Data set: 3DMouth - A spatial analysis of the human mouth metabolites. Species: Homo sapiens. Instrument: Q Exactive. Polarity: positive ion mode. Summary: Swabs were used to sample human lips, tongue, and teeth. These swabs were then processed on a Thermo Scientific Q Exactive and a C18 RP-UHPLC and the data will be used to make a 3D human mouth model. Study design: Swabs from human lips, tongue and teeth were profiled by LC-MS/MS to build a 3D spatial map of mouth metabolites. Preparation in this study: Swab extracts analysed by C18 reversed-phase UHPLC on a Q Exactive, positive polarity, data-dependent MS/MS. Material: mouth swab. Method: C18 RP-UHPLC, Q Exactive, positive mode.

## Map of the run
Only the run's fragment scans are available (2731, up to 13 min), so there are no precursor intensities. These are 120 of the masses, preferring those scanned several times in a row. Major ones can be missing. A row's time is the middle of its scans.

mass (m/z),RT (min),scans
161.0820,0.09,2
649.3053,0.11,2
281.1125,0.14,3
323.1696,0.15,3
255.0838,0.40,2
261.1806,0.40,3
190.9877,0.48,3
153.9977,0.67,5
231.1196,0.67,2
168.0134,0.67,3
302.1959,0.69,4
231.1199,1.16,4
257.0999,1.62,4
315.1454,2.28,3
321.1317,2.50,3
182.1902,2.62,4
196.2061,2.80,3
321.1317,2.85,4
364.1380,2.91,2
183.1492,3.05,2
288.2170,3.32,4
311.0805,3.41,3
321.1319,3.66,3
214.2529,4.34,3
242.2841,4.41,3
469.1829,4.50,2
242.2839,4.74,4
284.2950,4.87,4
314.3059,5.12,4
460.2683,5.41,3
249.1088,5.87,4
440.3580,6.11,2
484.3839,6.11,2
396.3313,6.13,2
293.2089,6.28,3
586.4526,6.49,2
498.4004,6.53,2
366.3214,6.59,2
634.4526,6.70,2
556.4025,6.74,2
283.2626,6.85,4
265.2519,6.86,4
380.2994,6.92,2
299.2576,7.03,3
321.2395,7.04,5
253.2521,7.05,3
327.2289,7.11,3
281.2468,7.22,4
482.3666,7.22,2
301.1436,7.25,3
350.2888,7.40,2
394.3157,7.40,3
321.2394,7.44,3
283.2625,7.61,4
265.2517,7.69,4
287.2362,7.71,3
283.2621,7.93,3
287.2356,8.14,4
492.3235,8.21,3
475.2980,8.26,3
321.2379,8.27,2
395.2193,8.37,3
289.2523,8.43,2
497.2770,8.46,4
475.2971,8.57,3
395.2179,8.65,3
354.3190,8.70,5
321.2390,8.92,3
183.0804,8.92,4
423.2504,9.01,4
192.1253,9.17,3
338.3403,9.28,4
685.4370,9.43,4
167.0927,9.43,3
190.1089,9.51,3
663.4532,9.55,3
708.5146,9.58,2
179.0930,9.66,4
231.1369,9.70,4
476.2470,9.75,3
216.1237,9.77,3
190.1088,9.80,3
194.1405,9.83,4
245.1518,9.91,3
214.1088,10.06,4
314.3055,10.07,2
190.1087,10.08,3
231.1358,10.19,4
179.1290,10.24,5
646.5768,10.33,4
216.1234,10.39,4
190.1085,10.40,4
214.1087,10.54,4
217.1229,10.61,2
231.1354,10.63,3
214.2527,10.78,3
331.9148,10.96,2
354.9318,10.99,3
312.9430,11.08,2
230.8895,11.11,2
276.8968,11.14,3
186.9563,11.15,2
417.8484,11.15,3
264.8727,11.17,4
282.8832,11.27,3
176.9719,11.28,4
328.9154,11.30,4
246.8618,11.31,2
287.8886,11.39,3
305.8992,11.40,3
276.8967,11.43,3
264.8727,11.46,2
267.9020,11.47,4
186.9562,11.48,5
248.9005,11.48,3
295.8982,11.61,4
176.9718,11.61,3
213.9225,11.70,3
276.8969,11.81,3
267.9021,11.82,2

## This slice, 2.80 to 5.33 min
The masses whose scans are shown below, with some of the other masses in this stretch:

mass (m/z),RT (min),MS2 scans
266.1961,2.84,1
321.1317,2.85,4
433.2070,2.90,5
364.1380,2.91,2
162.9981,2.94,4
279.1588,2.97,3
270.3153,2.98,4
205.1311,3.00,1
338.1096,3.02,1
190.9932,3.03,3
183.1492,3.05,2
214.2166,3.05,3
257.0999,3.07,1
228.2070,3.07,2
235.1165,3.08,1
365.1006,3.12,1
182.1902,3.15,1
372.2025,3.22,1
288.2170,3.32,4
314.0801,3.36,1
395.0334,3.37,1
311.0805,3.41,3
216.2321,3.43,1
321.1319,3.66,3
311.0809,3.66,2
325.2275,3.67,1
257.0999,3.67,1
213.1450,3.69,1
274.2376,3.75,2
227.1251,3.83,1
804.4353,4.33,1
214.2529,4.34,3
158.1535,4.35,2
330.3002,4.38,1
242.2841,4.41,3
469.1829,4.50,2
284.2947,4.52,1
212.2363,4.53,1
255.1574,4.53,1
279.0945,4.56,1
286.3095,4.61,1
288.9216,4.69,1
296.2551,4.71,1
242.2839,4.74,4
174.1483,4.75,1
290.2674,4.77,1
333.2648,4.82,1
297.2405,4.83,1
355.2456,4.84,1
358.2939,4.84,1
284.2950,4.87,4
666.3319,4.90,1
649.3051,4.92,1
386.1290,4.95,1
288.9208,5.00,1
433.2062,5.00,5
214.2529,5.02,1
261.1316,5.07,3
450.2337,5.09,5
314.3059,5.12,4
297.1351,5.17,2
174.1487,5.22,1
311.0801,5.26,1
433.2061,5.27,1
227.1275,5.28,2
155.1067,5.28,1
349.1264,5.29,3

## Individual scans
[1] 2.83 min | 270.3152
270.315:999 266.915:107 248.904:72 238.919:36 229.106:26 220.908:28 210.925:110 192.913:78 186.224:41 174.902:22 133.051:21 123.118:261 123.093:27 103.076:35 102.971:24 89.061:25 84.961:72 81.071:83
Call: Best ion formula, uncertain: C18H40N+. This scan alone may not settle the call.

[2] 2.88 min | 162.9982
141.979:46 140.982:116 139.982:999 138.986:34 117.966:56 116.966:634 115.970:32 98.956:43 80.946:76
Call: Reads as inorganic or metal-containing ion.

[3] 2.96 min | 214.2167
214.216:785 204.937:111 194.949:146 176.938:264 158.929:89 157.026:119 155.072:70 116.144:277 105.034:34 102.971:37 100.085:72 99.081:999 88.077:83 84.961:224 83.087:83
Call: Ion C13H28NO+, likely [M+H]+ of C13H27NO; structure open.
Peak assignments: 214.216 C13H28NO+ (precursor) | 116.144 C7H18N+ | 99.081 C6H11O+ | 88.077 C4H10NO+ | 83.087 C6H11+

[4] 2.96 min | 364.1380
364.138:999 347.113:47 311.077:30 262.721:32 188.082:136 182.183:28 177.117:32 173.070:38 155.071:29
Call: Formula candidates: C16H23NNaO7+, score 0.09. Neutral losses: NH3 to 347.113.

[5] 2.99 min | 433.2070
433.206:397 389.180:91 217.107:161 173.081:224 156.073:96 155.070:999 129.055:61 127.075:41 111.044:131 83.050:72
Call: [M+H]+ of C20H32O10; best candidate, uncertain: 1,4,7,14,17,20-hexaoxacyclohexacosane-8,13,21,26-tetrone, O=C1CCCCC(=O)OCCOCCOC(=O)CCCCC(=O)OCCOCCO1. Likely class: Carboxylic acids and derivatives.
Peak assignments: 433.206 C20H33O10+ (precursor) | 389.180 C18H29O9+ | 217.107 C10H17O5+ | 173.081 C8H13O4+ | 155.070 C8H11O3+ | 129.055 C6H9O3+ | 127.075 C7H11O2+ | 111.044 C6H7O2+ | 83.050 C5H7O+
Possible structures for C20H32O10 [M+H]+ (probability): 1,4,7,14,17,20-hexaoxacyclohexacosane-8,13,21,26-tetrone, O=C1CCCCC(=O)OCCOCCOC(=O)CCCCC(=O)OCCOCCO1: 0.67 | not listed: 0.33

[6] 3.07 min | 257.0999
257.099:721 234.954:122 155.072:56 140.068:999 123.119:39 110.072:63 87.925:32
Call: The ion is C10H18NaO6+. Another ion of the same compound would help confirm this. Much of the strong signal is not assigned to this ion.

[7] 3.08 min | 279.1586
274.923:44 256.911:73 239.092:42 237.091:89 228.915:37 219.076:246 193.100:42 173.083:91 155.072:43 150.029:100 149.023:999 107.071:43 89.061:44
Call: Ion C16H23O4+, likely [M+H]+ of C16H22O4; structure open. Likely class: Benzene and substituted derivatives.
Peak assignments: 173.083 C8H13O4+ | 155.072 C8H11O3+ | 149.023 C8H5O3+ | 107.071 C4H11O3+
Possible structures for C16H22O4 [M+H]+ (probability): Diisobutyl phthalate, CC(C)COC(=O)c1ccccc1C(=O)OCC(C)C: 0.04 | Dibutyl phthalate, CCCCOC(=O)c1ccccc1C(=O)OCCCC: 0.04 | Octyl hydrogen phthalate, CCCCCCCCOC(=O)c1ccccc1C(=O)O: 0.04 | not listed: 0.88

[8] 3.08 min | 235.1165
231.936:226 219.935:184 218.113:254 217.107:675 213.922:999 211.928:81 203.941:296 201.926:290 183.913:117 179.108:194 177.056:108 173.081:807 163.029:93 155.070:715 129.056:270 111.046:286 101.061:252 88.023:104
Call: Ion C10H19O6+, likely [M+H]+ of C10H18O6; structure open.
Peak assignments: 217.107 C10H17O5+ | 173.081 C8H13O4+ | 155.070 C8H11O3+ | 129.056 C6H9O3+ | 111.046 C6H7O2+ | 101.061 C5H9O2+
Possible structures for C10H18O6 [M+H]+ (probability): 6-[2-(2-hydroxyethoxy)ethoxy]-6-oxohexanoic acid, O=C(O)CCCCC(=O)OCCOCCO: 0.10 | bis(2-hydroxyethyl) hexanedioate, O=C(CCCCC(=O)OCCO)OCCO: 0.06 | not listed: 0.84

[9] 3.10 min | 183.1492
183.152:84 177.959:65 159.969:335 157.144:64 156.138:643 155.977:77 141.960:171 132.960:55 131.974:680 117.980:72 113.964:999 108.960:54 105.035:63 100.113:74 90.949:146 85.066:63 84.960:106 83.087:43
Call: The ion is C10H19N2O+. This scan alone may not settle the call. Much of the strong signal is not assigned to this ion.

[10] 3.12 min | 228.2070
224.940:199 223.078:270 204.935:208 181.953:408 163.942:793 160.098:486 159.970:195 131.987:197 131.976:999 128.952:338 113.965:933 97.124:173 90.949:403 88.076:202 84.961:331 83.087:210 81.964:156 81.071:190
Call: Best ion formula, uncertain: C12H26N3O+. This scan alone may not settle the call.

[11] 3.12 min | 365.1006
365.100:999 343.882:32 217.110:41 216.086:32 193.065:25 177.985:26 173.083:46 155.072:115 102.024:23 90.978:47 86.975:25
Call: Best ion formula, uncertain: C19H18NaO6+. This scan alone may not settle the call.

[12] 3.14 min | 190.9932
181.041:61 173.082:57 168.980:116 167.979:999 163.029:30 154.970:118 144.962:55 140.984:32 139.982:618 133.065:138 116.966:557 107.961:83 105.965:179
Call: Reads as inorganic or metal-containing ion.

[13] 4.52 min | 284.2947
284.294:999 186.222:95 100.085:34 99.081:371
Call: Ion C18H38NO+, likely [M+H]+ of C18H37NO; structure open.
Peak assignments: 284.294 C18H38NO+ (precursor) | 186.222 C12H28N+ | 99.081 C6H11O+

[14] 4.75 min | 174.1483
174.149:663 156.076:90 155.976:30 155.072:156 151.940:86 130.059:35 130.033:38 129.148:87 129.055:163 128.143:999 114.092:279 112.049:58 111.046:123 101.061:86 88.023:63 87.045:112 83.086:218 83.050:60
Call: Ion C9H20NO2+, likely [M+H]+ of C9H19NO2; structure open.
Peak assignments: 174.149 C9H20NO2+ (precursor) | 128.143 C8H18N+ | 114.092 C6H12NO+ | 101.061 C5H9O2+ | 87.045 C4H7O2+ | 83.086 C6H11+ | 83.050 C5H7O+
Possible structures for C9H19NO2 [M+H]+ (probability): 2-(dimethylamino)heptanoic acid, CCCCCC(C(=O)O)N(C)C: 0.05 | 2-Aminononanoic acid, CCCCCCCC(N)C(=O)O: 0.05 | 2-(ethylamino)heptanoic acid, CCCCCC(NCC)C(=O)O: 0.03 | not listed: 0.87

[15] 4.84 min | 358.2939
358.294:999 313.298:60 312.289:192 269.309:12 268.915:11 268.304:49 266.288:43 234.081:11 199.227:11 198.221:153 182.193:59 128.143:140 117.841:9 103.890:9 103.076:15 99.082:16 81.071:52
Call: The ion is C20H40NO4+. Likely class: Carboxylic acids and derivatives.
Peak assignments: 358.294 C20H40NO4+ (precursor) | 312.289 C19H38NO2+ | 266.288 C18H36N+ | 198.221 C13H28N+ | 182.193 C12H24N+ | 128.143 C8H18N+ | 103.076 C5H11O2+ | 99.082 C6H11O+ | 81.071 C6H9+

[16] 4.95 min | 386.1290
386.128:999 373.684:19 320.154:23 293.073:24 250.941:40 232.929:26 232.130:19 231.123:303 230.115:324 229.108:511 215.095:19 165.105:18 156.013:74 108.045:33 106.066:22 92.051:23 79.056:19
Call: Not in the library, but it fragments like Sulfapyrazole (Cc1cc(NS(=O)(=O)c2ccc(N)cc2)n(-c2ccccc2)n1) offset by +57.0215 = +C2H3NO. So [M+H]+ of C18H19N5O3S. The scaffold is a hypothesis.
Peak assignments: 386.128 C18H20N5O3S+ (precursor) | 156.013 C6H6NO2S+ | 108.045 C6H6NO+ | 106.066 C7H8N+ | 92.051 C6H6N+

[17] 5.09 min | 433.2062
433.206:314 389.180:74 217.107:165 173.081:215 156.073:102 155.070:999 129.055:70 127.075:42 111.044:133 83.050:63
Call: [M+H]+ of C20H32O10; best candidate, uncertain: 1,4,7,14,17,20-hexaoxacyclohexacosane-8,13,21,26-tetrone, O=C1CCCCC(=O)OCCOCCOC(=O)CCCCC(=O)OCCOCCO1. Likely class: Carboxylic acids and derivatives.
Peak assignments: 433.206 C20H33O10+ (precursor) | 389.180 C18H29O9+ | 217.107 C10H17O5+ | 173.081 C8H13O4+ | 155.070 C8H11O3+ | 129.055 C6H9O3+ | 127.075 C7H11O2+ | 111.044 C6H7O2+ | 83.050 C5H7O+
Possible structures for C20H32O10 [M+H]+ (probability): 1,4,7,14,17,20-hexaoxacyclohexacosane-8,13,21,26-tetrone, O=C1CCCCC(=O)OCCOCCOC(=O)CCCCC(=O)OCCOCCO1: 0.67 | not listed: 0.33

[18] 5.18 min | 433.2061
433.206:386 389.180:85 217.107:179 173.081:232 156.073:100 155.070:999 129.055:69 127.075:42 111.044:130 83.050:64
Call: [M+H]+ of C20H32O10; best candidate, uncertain: 1,4,7,14,17,20-hexaoxacyclohexacosane-8,13,21,26-tetrone, O=C1CCCCC(=O)OCCOCCOC(=O)CCCCC(=O)OCCOCCO1. Likely class: Carboxylic acids and derivatives.
Peak assignments: 433.206 C20H33O10+ (precursor) | 389.180 C18H29O9+ | 217.107 C10H17O5+ | 173.081 C8H13O4+ | 155.070 C8H11O3+ | 129.055 C6H9O3+ | 127.075 C7H11O2+ | 111.044 C6H7O2+ | 83.050 C5H7O+
Possible structures for C20H32O10 [M+H]+ (probability): 1,4,7,14,17,20-hexaoxacyclohexacosane-8,13,21,26-tetrone, O=C1CCCCC(=O)OCCOCCOC(=O)CCCCC(=O)OCCOCCO1: 0.67 | not listed: 0.33

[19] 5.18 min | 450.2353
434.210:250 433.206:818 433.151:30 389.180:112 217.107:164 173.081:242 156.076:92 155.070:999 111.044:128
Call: Likely 1,4,7,14,17,20-hexaoxacyclohexacosane-8,13,21,26-tetrone, O=C1CCCCC(=O)OCCOCCOC(=O)CCCCC(=O)OCCOCCO1 (C20H32O10, [M+NH4]+). Likely class: Carboxylic acids and derivatives.
Peak assignments: 433.206 C20H33O10+ | 389.180 C18H29O9+ | 217.107 C10H17O5+ | 173.081 C8H13O4+ | 155.070 C8H11O3+ | 111.044 C6H7O2+
Possible structures for C20H32O10 [M+NH4]+ (probability): 1,4,7,14,17,20-hexaoxacyclohexacosane-8,13,21,26-tetrone, O=C1CCCCC(=O)OCCOCCOC(=O)CCCCC(=O)OCCOCCO1: 0.74 | not listed: 0.26

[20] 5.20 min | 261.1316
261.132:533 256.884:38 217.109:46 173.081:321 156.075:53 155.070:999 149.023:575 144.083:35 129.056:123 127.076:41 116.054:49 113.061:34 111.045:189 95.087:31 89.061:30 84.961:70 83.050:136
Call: Probably not a sample metabolite as such: magnesium adduct ion, MgC12H19N3O2+.

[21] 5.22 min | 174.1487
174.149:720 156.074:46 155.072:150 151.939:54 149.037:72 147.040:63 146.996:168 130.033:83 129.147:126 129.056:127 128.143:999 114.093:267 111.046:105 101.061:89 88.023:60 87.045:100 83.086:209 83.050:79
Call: Ion C9H20NO2+, likely [M+H]+ of C9H19NO2; structure open. Likely class: Carboxylic acids and derivatives.
Peak assignments: 174.149 C9H20NO2+ (precursor) | 128.143 C8H18N+ | 114.093 C6H12NO+ | 101.061 C5H9O2+ | 87.045 C4H7O2+ | 83.086 C6H11+ | 83.050 C5H7O+
Possible structures for C9H19NO2 [M+H]+ (probability): 2-(dimethylamino)heptanoic acid, CCCCCC(C(=O)O)N(C)C: 0.05 | 2-Aminononanoic acid, CCCCCCCC(N)C(=O)O: 0.05 | 2-(ethylamino)heptanoic acid, CCCCCC(NCC)C(=O)O: 0.03 | not listed: 0.87

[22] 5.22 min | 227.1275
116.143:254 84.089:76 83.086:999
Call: [M+H]+ of C12H18O4; best candidate, uncertain: 1,6-Bis(acryloyloxy)hexane, C=CC(=O)OCCCCCCOC(=O)C=C.
Peak assignments: 83.086 C6H11+
Possible structures for C12H18O4 [M+H]+ (probability): 1,6-Bis(acryloyloxy)hexane, C=CC(=O)OCCCCCCOC(=O)C=C: 0.62 | not listed: 0.38

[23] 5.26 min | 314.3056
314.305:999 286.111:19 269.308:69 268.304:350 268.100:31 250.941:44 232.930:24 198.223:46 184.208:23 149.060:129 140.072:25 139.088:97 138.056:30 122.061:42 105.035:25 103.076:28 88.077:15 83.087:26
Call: Ion C19H40NO2+, likely [M+H]+ of C19H39NO2; structure open. Likely class: Carboxylic acids and derivatives. This scan alone may not settle the call.
Peak assignments: 314.305 C19H40NO2+ (precursor) | 268.304 C18H38N+ | 198.223 C13H28N+ | 184.208 C12H26N+ | 103.076 C5H11O2+ | 88.077 C4H10NO+ | 83.087 C6H11+
Possible structures for C19H39NO2 [M+H]+ (probability): CCCCCCCCCCCC(NCCCCCC)C(=O)O (in silico): 0.11 | not listed: 0.89

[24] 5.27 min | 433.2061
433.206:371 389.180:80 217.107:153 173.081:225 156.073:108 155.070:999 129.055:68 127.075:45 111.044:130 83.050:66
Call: [M+H]+ of C20H32O10; best candidate, uncertain: 1,4,7,14,17,20-hexaoxacyclohexacosane-8,13,21,26-tetrone, O=C1CCCCC(=O)OCCOCCOC(=O)CCCCC(=O)OCCOCCO1. Likely class: Carboxylic acids and derivatives.
Peak assignments: 433.206 C20H33O10+ (precursor) | 389.180 C18H29O9+ | 217.107 C10H17O5+ | 173.081 C8H13O4+ | 155.070 C8H11O3+ | 129.055 C6H9O3+ | 127.075 C7H11O2+ | 111.044 C6H7O2+ | 83.050 C5H7O+
Possible structures for C20H32O10 [M+H]+ (probability): 1,4,7,14,17,20-hexaoxacyclohexacosane-8,13,21,26-tetrone, O=C1CCCCC(=O)OCCOCCOC(=O)CCCCC(=O)OCCOCCO1: 0.67 | not listed: 0.33

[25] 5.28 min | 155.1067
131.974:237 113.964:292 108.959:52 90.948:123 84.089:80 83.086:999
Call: The ion is C9H15O2+.
Peak assignments: 83.086 C6H11+
Possible structures for C9H14O2 [M+H]+ (probability): [(E)-hex-3-enyl] prop-2-enoate, C=CC(=O)OCCC=CCC: 0.21 | not listed: 0.79

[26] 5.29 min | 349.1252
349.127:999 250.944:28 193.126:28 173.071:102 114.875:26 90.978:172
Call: Best ion formula, uncertain: C16H22NaO7+. Another ion of the same compound would help confirm this.

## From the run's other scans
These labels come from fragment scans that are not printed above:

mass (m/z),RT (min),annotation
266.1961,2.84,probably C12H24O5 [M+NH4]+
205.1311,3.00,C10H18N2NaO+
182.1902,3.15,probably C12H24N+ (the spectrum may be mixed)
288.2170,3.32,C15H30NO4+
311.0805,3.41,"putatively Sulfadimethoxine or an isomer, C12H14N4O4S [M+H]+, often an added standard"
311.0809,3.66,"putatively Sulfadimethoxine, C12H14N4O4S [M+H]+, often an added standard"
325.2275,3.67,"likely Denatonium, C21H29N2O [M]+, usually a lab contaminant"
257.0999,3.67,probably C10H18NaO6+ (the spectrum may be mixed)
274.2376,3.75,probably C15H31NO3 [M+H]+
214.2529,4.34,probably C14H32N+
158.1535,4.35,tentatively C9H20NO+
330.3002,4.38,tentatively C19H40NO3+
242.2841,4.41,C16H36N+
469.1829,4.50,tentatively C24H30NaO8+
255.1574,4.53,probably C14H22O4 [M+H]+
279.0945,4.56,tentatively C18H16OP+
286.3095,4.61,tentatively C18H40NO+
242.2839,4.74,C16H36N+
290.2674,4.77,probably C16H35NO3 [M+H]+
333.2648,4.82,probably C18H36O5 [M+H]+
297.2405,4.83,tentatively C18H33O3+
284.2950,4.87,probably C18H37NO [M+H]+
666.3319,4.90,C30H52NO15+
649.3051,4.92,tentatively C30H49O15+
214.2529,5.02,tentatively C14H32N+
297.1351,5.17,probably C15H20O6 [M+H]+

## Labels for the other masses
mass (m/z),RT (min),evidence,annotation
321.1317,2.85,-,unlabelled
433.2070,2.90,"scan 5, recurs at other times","tentatively 1,4,7,14,17,20-hexaoxacyclohexacosane-8,13,21,26-tetrone, C20H32O10 [M+H]+, usually a lab contaminant (perhaps background, or a peak's tail)"
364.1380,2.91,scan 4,unlabelled
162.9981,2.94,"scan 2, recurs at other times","probably an inorganic or metal-containing ion (perhaps background, or a peak's tail)"
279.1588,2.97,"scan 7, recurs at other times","probably C16H22O4 [M+H]+ (perhaps background, or a peak's tail)"
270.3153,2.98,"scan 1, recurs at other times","tentatively C18H40N+ (perhaps background, or a peak's tail)"
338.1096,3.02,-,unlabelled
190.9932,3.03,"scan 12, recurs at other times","probably an inorganic or metal-containing ion (perhaps background, or a peak's tail)"
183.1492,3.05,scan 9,probably C10H19N2O+ (the spectrum may be mixed)
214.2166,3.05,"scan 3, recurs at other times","probably C13H27NO [M+H]+ (perhaps background, or a peak's tail)"
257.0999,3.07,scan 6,probably C10H18NaO6+ (the spectrum may be mixed)
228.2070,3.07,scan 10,tentatively C12H26N3O+
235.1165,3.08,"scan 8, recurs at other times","probably C10H18O6 [M+H]+ (perhaps background, or a peak's tail)"
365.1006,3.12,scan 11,tentatively C19H18NaO6+
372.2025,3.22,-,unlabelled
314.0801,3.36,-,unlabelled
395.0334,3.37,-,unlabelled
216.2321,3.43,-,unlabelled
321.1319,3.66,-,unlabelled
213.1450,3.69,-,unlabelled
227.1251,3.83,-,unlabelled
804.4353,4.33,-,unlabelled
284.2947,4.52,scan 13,probably C18H37NO [M+H]+
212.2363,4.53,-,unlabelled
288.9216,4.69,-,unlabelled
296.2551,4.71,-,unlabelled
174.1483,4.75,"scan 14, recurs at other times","probably C9H19NO2 [M+H]+ (perhaps background, or a peak's tail)"
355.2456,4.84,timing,probably [M+Na]+ of the molecule that gives 333.2648 (C18H36O5)
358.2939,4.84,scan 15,C20H40NO4+
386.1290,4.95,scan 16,probably C18H19N5O3S [M+H]+
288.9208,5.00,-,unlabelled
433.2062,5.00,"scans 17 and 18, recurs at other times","tentatively 1,4,7,14,17,20-hexaoxacyclohexacosane-8,13,21,26-tetrone, C20H32O10 [M+H]+, usually a lab contaminant (perhaps background, or a peak's tail)"
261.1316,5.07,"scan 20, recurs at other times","probably a magnesium adduct ion (perhaps background, or a peak's tail)"
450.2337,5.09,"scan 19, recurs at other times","likely 1,4,7,14,17,20-hexaoxacyclohexacosane-8,13,21,26-tetrone, C20H32O10 [M+NH4]+, usually a lab contaminant (perhaps background, or a peak's tail)"
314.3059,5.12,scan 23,probably C19H39NO2 [M+H]+
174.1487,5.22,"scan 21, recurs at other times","probably C9H19NO2 [M+H]+ (perhaps background, or a peak's tail)"
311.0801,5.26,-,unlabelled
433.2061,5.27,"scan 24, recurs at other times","tentatively 1,4,7,14,17,20-hexaoxacyclohexacosane-8,13,21,26-tetrone, C20H32O10 [M+H]+, usually a lab contaminant (perhaps background, or a peak's tail)"
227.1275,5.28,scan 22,"tentatively 1,6-Bis(acryloyloxy)hexane, C12H18O4 [M+H]+, usually a lab contaminant"
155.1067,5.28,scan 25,C9H15O2+
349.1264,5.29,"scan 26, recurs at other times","tentatively C16H22NaO7+ (perhaps background, or a peak's tail)"

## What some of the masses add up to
- At 4.82 min, 2 masses probably come from one molecule, C18H36O5: 333.2648 [M+H]+ and 355.2456 [M+Na]+.